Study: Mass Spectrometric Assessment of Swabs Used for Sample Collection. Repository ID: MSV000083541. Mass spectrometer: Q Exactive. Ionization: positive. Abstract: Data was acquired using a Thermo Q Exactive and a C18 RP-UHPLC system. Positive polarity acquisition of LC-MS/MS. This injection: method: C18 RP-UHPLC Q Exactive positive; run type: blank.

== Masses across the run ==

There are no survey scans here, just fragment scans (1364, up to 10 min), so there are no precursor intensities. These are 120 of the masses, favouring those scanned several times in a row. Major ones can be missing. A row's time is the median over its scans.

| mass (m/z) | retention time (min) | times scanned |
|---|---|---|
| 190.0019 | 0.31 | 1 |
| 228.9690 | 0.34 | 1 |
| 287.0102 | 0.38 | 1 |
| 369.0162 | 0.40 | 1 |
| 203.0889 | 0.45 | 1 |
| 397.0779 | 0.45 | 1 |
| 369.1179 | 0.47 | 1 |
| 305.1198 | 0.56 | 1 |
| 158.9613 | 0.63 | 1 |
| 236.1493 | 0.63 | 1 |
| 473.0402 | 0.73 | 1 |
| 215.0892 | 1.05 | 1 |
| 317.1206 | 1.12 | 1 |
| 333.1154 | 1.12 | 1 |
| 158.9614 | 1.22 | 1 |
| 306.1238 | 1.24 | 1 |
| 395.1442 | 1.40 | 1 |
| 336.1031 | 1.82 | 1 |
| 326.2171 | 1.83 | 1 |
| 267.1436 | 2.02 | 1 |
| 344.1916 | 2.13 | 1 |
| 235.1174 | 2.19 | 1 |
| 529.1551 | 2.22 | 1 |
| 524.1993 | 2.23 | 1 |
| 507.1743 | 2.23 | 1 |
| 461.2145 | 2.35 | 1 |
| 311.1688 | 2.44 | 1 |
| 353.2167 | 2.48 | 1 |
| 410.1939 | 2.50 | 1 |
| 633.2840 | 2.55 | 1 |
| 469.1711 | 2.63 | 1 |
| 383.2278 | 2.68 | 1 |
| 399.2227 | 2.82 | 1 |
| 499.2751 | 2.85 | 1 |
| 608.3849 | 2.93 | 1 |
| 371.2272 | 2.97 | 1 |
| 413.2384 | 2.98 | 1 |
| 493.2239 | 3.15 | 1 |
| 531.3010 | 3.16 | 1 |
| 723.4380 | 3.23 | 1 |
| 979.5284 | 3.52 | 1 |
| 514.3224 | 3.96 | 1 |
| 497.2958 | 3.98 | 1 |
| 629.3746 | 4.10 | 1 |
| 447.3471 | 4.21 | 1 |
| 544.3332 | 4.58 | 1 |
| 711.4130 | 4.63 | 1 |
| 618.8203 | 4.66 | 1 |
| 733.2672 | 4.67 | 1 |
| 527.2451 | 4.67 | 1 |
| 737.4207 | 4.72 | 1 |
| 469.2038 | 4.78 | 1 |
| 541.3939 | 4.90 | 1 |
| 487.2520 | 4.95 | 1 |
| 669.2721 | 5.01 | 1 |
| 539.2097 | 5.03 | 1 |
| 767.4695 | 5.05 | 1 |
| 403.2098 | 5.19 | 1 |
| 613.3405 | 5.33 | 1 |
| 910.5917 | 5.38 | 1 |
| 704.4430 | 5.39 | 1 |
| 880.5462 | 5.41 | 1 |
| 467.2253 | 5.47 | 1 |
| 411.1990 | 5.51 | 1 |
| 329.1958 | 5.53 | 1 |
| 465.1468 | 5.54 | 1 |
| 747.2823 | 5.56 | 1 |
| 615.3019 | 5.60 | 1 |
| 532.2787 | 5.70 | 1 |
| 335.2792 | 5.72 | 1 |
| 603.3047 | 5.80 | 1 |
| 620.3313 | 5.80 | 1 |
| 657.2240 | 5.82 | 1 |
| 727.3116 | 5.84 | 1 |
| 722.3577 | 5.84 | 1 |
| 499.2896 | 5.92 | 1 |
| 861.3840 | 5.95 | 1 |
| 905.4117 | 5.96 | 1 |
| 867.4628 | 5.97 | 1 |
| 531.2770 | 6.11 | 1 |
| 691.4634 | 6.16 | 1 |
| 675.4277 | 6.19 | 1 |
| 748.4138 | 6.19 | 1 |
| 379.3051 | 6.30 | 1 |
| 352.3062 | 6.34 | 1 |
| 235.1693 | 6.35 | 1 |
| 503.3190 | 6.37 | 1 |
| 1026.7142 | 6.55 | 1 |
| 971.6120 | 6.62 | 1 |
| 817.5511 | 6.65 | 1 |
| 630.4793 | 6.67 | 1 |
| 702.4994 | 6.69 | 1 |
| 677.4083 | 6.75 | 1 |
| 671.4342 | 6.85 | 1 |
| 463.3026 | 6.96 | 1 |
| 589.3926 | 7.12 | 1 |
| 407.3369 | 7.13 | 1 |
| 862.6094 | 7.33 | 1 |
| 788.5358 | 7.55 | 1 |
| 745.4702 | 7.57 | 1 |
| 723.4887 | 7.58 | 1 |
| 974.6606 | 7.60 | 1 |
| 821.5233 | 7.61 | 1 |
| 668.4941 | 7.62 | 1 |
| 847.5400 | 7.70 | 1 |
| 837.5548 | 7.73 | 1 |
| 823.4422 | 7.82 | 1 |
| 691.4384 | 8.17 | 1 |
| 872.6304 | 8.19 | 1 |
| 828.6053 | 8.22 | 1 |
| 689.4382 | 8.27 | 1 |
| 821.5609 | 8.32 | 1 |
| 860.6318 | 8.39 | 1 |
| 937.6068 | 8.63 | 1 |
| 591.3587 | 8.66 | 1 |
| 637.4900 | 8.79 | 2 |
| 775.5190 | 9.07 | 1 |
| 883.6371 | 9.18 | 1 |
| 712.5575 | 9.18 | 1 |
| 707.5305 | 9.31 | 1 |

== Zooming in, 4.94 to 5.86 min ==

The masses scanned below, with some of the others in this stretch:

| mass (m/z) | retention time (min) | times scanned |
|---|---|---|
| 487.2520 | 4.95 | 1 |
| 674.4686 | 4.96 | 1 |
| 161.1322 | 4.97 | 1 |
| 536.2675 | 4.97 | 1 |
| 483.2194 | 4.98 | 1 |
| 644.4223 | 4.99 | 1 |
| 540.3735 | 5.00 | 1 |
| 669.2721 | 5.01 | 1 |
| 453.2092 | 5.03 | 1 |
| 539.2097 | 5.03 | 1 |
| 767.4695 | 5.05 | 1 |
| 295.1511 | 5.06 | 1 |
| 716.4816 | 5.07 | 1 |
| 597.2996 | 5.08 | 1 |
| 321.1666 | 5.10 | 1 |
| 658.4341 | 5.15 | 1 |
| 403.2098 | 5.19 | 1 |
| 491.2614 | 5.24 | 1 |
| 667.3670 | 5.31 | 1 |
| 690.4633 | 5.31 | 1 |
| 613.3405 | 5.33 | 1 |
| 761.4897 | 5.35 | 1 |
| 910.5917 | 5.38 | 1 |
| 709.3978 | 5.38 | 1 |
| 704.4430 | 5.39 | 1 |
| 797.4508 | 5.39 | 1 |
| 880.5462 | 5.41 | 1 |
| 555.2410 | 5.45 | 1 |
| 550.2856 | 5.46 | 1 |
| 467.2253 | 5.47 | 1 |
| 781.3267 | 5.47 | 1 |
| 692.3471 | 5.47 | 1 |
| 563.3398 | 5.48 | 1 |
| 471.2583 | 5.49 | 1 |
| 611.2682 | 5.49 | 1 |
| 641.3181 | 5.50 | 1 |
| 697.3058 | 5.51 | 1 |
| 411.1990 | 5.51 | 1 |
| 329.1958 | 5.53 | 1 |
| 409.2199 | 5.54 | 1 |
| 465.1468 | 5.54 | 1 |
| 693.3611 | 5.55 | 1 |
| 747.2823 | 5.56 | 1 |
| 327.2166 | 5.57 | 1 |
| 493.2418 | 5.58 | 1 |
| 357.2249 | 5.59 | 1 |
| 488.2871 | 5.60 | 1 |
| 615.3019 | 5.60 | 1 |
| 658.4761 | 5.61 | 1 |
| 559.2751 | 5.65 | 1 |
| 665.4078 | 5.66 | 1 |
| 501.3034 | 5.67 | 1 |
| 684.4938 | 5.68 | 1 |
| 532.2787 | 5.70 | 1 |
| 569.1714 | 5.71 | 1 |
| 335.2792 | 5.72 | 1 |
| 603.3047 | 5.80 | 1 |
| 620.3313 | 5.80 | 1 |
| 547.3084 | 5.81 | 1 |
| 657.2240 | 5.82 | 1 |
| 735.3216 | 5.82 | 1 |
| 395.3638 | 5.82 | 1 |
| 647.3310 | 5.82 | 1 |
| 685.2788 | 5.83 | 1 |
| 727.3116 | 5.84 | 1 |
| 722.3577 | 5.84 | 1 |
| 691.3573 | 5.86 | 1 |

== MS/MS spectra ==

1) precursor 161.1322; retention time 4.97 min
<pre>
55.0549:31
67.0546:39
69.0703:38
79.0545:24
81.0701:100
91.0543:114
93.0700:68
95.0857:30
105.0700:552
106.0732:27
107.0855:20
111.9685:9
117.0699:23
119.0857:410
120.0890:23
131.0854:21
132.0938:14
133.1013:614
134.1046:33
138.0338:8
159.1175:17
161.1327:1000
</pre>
Fragments: 119.0857 C9H11+, 105.0700 C8H9+, 91.0543 C7H7+, 81.0701 C6H9+. The ion is C12H17+. (p = 0.99)

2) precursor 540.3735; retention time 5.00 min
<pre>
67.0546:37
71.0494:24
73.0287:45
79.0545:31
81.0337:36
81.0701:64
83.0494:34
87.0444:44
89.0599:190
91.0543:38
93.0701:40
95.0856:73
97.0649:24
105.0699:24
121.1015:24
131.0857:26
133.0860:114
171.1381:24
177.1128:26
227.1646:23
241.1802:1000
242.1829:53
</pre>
Fragments: 241.1802 C14H25O3+, 95.0856 C7H11+, 89.0599 C4H9O2+, 81.0701 C6H9+. Likely formula C26H50O10 ([M+NH4]+, ion C26H54NO10+). (p = 0.95)

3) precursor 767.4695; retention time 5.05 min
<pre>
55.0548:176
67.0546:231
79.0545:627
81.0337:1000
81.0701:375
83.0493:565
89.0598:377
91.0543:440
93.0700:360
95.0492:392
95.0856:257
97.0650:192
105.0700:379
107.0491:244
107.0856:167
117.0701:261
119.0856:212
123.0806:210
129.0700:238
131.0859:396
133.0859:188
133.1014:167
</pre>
Fragments with one fitting formula: 131.0859 C10H11+, 91.0543 C7H7+, 83.0493 C5H7O+, 81.0337 C5H5O+, 79.0545 C6H7+. Commonly read as 91.0543 (benzyl or tropylium), though other structures fit.

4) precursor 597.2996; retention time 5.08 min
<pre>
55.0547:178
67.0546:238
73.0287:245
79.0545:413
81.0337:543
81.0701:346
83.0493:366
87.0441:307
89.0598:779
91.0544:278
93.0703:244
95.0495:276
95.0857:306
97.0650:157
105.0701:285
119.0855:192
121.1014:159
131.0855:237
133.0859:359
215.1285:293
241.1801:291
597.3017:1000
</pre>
Fragments with one fitting formula: 89.0598 C4H9O2+, 83.0493 C5H7O+, 81.0701 C6H9+, 81.0337 C5H5O+, 79.0545 C6H7+. Commonly read as 89.0598 (polyethylene glycol unit), though other structures fit.

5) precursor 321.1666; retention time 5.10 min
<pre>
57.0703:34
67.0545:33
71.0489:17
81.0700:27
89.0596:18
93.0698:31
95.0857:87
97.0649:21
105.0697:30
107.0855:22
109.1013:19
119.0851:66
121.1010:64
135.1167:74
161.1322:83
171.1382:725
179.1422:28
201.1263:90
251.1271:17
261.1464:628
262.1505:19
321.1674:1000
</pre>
Losses from the precursor: C2H4O2 to 261.1464. Likely formula C16H26O5 ([M+Na]+, ion C16H26NaO5+). (p = 0.89)

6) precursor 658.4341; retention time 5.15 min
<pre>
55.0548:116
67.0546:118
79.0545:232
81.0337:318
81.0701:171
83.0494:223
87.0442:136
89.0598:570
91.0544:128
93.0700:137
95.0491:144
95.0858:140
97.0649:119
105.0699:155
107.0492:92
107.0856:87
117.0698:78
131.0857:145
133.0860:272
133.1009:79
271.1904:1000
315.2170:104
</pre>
Fragments with one fitting formula: 89.0598 C4H9O2+, 83.0494 C5H7O+, 81.0701 C6H9+, 81.0337 C5H5O+, 79.0545 C6H7+. Commonly read as 89.0598 (polyethylene glycol unit), though other structures fit. Formula candidates: C35H64NO8S+, score 0.14.

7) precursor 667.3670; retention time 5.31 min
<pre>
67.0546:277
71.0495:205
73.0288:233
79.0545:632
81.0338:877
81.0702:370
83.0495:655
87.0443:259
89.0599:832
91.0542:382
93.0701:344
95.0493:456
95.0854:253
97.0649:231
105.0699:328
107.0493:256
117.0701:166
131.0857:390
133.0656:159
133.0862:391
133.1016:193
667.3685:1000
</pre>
Fragments with one fitting formula: 95.0493 C6H7O+, 89.0599 C4H9O2+, 83.0495 C5H7O+, 81.0338 C5H5O+, 79.0545 C6H7+. Commonly read as 89.0599 (polyethylene glycol unit), though other structures fit. Formula candidates: C35H55O12+, score 0.20.

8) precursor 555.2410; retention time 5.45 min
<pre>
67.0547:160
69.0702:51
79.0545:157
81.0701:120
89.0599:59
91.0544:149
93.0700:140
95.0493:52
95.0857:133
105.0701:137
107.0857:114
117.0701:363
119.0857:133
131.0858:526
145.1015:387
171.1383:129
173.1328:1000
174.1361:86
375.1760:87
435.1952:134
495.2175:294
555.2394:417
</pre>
Likely formula C25H40O12 ([M+Na]+, ion C25H40NaO12+). Another ion of the same compound would help confirm this. (p = 0.73)

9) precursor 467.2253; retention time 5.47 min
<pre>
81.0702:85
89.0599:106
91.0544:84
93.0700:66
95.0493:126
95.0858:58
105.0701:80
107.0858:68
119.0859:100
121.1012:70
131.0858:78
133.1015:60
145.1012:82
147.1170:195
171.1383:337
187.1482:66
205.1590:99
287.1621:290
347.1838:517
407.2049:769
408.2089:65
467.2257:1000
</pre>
Losses from the precursor: C2H4O2 to 407.2049, C6H12O6 to 287.1621. Fragments: 407.2049 C20H32NaO7+, 347.1838 C18H28NaO5+. Likely formula C22H36O9 ([M+Na]+, ion C22H36NaO9+). (p = 0.87)

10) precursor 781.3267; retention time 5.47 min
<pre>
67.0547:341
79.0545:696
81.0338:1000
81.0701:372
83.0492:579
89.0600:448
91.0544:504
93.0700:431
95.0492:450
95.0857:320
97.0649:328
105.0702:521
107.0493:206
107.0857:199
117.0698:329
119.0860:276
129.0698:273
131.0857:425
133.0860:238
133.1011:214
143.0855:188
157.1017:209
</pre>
Ion formula probably C36H54NaO17+. Another ion of the same compound would help confirm this. (p = 0.58)

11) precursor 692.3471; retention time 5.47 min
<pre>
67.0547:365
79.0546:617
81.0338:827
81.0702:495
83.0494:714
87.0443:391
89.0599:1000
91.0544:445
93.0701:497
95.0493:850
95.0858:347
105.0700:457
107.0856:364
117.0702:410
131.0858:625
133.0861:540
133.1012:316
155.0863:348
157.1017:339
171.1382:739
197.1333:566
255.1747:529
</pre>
Ion formula probably C32H54NO15+. (p = 0.52)

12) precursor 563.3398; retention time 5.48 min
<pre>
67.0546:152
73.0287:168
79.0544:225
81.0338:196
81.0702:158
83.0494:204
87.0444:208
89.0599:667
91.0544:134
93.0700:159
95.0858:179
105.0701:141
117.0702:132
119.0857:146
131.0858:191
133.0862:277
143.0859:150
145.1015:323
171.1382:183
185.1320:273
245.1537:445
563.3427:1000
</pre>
Fragments with one fitting formula: 145.1015 C11H13+, 89.0599 C4H9O2+, 87.0444 C4H7O2+, 83.0494 C5H7O+, 79.0544 C6H7+. Commonly read as 89.0599 (polyethylene glycol unit), though other structures fit.

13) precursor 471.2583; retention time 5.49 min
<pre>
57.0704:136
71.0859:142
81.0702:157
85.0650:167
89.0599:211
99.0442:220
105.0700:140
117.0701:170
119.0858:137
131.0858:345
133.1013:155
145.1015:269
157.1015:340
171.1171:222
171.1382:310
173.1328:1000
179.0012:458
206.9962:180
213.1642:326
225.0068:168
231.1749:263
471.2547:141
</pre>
Ion formula probably C24H39O9+. (p = 0.56)

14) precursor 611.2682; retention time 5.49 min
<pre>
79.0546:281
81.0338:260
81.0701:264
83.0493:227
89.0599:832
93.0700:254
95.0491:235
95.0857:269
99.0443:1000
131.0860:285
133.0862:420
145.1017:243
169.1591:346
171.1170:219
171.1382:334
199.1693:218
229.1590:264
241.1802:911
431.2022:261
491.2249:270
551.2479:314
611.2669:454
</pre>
Losses from the precursor: C2H4O2 to 551.2479. Fragments: 241.1802 C14H25O3+, 99.0443 C5H7O2+. Ion formula probably C28H44NaO13+. (p = 0.65)

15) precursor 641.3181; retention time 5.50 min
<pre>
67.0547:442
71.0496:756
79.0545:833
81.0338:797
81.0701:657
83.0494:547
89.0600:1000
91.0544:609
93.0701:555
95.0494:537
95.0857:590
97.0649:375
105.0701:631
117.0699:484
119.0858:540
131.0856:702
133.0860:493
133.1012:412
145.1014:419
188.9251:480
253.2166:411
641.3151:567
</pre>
Fragments with one fitting formula: 131.0856 C10H11+, 89.0600 C4H9O2+, 81.0338 C5H5O+, 79.0545 C6H7+, 71.0496 C4H7O+. Commonly read as 89.0600 (polyethylene glycol unit), though other structures fit. Formula candidates: C32H49O13+, score 0.17.

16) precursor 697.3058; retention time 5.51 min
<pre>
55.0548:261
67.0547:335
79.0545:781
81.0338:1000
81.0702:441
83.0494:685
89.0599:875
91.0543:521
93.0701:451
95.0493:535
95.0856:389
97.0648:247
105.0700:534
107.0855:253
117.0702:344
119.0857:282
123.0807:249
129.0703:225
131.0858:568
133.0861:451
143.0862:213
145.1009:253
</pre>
Formula candidates: C34H49O15+, score 0.85. The first would be C34H48O15 as [M+H]+. Under C34H49O15+: assigned ions: 89.0599 C4H9O2+, 83.0494 C5H7O+, 81.0338 C5H5O+, 79.0545 C6H7+.

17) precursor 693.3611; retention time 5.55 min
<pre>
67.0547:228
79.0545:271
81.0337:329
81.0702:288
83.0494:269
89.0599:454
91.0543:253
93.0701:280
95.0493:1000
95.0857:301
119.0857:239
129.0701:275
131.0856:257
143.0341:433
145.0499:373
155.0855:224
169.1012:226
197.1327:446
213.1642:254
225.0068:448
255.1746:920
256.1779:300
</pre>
Fragments with one fitting formula: 145.0499 C6H9O4+, 143.0341 C6H7O4+, 95.0493 C6H7O+, 89.0599 C4H9O2+, 81.0337 C5H5O+. Commonly read as 89.0599 (polyethylene glycol unit), though other structures fit.

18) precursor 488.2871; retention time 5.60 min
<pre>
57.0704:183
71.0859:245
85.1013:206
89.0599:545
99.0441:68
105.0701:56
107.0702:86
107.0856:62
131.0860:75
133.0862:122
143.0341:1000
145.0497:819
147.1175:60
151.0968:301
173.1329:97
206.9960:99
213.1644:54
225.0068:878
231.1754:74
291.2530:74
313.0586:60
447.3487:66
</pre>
Fragments with one fitting formula: 151.0968 C6H15O4+, 145.0497 C6H9O4+, 143.0341 C6H7O4+, 89.0599 C4H9O2+, 71.0859 C5H11+. Commonly read as 89.0599 (polyethylene glycol unit), though other structures fit.

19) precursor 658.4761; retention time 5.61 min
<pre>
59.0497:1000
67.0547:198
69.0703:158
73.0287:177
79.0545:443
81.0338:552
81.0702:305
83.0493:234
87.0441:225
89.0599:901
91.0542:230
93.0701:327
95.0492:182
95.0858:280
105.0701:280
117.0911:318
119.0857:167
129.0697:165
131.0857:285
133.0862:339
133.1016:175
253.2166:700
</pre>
Fragments with one fitting formula: 93.0701 C7H9+, 89.0599 C4H9O2+, 81.0338 C5H5O+, 79.0545 C6H7+, 59.0497 C3H7O+. Commonly read as 89.0599 (polyethylene glycol unit), though other structures fit.

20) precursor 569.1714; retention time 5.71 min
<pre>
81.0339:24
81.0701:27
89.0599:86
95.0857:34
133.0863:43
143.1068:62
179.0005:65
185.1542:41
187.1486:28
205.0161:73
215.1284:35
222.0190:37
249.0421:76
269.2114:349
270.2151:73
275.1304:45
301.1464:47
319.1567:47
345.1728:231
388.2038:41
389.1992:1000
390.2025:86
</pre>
Fragments with one fitting formula: 143.1068 C8H15O2+, 89.0599 C4H9O2+.

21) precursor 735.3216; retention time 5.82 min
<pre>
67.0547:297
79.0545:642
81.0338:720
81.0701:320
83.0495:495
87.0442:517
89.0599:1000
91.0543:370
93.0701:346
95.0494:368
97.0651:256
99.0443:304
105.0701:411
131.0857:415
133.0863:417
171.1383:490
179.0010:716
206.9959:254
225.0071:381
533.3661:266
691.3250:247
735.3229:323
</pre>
Fragments with one fitting formula: 89.0599 C4H9O2+, 87.0442 C4H7O2+, 83.0495 C5H7O+, 81.0338 C5H5O+, 79.0545 C6H7+. Commonly read as 89.0599 (polyethylene glycol unit), though other structures fit.

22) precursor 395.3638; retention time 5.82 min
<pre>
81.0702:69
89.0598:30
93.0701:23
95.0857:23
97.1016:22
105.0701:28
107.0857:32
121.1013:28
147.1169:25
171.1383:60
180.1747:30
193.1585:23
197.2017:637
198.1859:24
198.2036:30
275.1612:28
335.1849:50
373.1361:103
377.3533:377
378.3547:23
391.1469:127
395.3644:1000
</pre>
Losses from the precursor: H2O to 377.3533. Fragment formulas: 377.3533 C24H45N2O+, 197.2017 C12H25N2+, 171.1383 C10H19O2+, 81.0702 C6H9+. Ion formula probably C24H47N2O2+. (p = 0.83)

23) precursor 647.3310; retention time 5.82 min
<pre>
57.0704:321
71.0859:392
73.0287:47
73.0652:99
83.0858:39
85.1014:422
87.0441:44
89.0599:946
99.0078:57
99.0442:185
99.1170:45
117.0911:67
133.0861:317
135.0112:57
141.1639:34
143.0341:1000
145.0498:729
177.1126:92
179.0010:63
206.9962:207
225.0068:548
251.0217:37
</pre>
Ion formula probably C28H55O14S+. (p = 0.88)

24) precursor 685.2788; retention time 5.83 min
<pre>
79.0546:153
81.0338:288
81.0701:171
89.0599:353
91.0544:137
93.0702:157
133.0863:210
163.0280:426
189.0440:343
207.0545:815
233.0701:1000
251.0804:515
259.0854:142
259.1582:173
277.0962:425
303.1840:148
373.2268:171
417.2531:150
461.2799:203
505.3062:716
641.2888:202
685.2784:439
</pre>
Losses from the precursor: CO2 to 641.2888. Fragments with one fitting formula: 93.0702 C7H9+, 89.0599 C4H9O2+, 81.0701 C6H9+, 81.0338 C5H5O+, 79.0546 C6H7+. Commonly read as 89.0599 (polyethylene glycol unit), though other structures fit.

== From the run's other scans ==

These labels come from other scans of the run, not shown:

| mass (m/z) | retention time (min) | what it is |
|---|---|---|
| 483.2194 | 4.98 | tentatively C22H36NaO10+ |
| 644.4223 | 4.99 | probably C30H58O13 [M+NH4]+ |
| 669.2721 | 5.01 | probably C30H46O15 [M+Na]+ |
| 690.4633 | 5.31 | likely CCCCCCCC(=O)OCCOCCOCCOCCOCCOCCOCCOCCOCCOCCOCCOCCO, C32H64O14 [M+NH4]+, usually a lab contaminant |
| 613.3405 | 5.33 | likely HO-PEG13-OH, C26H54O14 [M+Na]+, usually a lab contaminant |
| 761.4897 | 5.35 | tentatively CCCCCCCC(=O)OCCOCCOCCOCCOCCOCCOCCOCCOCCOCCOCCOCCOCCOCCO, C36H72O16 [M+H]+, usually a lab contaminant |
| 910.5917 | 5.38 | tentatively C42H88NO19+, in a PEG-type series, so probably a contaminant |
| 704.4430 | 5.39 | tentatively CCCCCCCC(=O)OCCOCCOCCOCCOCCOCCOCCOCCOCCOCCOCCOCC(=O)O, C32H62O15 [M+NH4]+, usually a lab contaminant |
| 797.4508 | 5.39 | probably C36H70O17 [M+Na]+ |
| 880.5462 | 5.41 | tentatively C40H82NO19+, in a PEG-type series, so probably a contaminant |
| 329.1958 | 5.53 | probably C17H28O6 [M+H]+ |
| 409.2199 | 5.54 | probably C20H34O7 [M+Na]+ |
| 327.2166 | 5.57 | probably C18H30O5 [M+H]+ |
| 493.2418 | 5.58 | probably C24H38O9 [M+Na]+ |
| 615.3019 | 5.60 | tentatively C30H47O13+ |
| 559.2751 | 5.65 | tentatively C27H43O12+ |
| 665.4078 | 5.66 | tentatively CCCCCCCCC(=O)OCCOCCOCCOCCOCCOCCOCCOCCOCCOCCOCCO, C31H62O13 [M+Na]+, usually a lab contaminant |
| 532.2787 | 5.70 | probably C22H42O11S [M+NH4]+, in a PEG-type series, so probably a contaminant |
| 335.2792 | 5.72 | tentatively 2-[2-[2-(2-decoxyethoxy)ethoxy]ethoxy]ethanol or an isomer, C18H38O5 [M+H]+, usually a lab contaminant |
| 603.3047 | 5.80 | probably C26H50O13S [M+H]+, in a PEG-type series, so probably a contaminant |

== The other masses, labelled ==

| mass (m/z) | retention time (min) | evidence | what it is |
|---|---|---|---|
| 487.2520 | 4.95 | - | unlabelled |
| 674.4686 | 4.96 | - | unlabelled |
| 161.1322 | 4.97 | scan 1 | C12H17+ |
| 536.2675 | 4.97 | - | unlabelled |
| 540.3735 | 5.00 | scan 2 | probably C26H50O10 [M+NH4]+ |
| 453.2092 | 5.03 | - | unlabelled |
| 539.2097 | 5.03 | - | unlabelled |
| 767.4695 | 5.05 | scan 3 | unlabelled |
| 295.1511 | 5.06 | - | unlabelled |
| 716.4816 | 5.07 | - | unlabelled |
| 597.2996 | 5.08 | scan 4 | unlabelled |
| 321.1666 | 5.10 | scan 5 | probably C16H26O5 [M+Na]+ |
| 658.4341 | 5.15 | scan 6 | unlabelled |
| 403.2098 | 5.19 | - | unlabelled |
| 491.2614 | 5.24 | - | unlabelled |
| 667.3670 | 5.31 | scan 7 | unlabelled |
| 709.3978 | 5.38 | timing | probably [M+Na]+ of the molecule that gives 704.4430 (C32H62O15), usually a lab contaminant |
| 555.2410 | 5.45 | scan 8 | probably C25H40O12 [M+Na]+ |
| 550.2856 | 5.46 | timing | probably [M+NH4]+ of the molecule that gives 555.2410 (C25H40O12) |
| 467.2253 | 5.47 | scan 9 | probably C22H36O9 [M+Na]+ |
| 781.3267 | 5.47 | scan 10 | tentatively C36H54NaO17+ |
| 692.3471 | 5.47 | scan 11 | tentatively C32H54NO15+ |
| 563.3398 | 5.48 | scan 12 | unlabelled |
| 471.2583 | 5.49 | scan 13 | tentatively C24H39O9+ |
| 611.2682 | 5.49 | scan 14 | tentatively C28H44NaO13+ |
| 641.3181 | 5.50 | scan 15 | unlabelled |
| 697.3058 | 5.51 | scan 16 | unlabelled |
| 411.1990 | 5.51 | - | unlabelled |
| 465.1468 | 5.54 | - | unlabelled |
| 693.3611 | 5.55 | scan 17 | unlabelled |
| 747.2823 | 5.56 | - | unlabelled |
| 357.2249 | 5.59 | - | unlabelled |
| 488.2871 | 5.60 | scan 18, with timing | probably [M+NH4]+ of the molecule that gives 493.2418 (C24H38O9) |
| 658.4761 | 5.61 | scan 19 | unlabelled |
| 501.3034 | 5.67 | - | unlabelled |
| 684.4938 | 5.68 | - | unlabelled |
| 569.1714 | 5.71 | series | probably a PEG-type polymer or detergent, one of a series with steps of C2H4O |
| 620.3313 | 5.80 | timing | probably [M+NH4]+ of the molecule that gives 603.3047 (C26H50O13S), in a PEG-type series, so probably a contaminant |
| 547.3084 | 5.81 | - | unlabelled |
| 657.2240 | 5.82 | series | probably a PEG-type polymer or detergent, one of a series with steps of C2H4O |
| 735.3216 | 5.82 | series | probably a PEG-type polymer or detergent, one of a series with steps of C2H4O |
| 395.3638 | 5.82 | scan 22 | tentatively C24H47N2O2+ |
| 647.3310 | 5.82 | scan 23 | tentatively C28H55O14S+, in a PEG-type series, so probably a contaminant |
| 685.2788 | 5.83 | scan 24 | unlabelled |
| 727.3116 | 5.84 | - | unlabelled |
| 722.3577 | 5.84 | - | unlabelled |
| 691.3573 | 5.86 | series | probably a PEG-type polymer or detergent, one of a series with steps of C2H4O |

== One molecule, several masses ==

- At 5.39 min, 2 masses probably come from one molecule, tentatively CCCCCCCC(=O)OCCOCCOCCOCCOCCOCCOCCOCCOCCOCCOCCOCC(=O)O (C32H62O15), usually a lab contaminant: 704.4430 [M+NH4]+ and 709.3978 [M+Na]+.
- At 5.45 min, 2 masses probably come from one molecule, C25H40O12: 555.2410 [M+Na]+ and 550.2856 [M+NH4]+.
- At 5.58 min, 2 masses probably come from one molecule, C24H38O9: 493.2418 [M+Na]+ and 488.2871 [M+NH4]+.
- At 5.80 min, 2 masses probably come from one molecule, C26H50O13S, in a PEG-type series, so probably a contaminant: 603.3047 [M+H]+ and 620.3313 [M+NH4]+.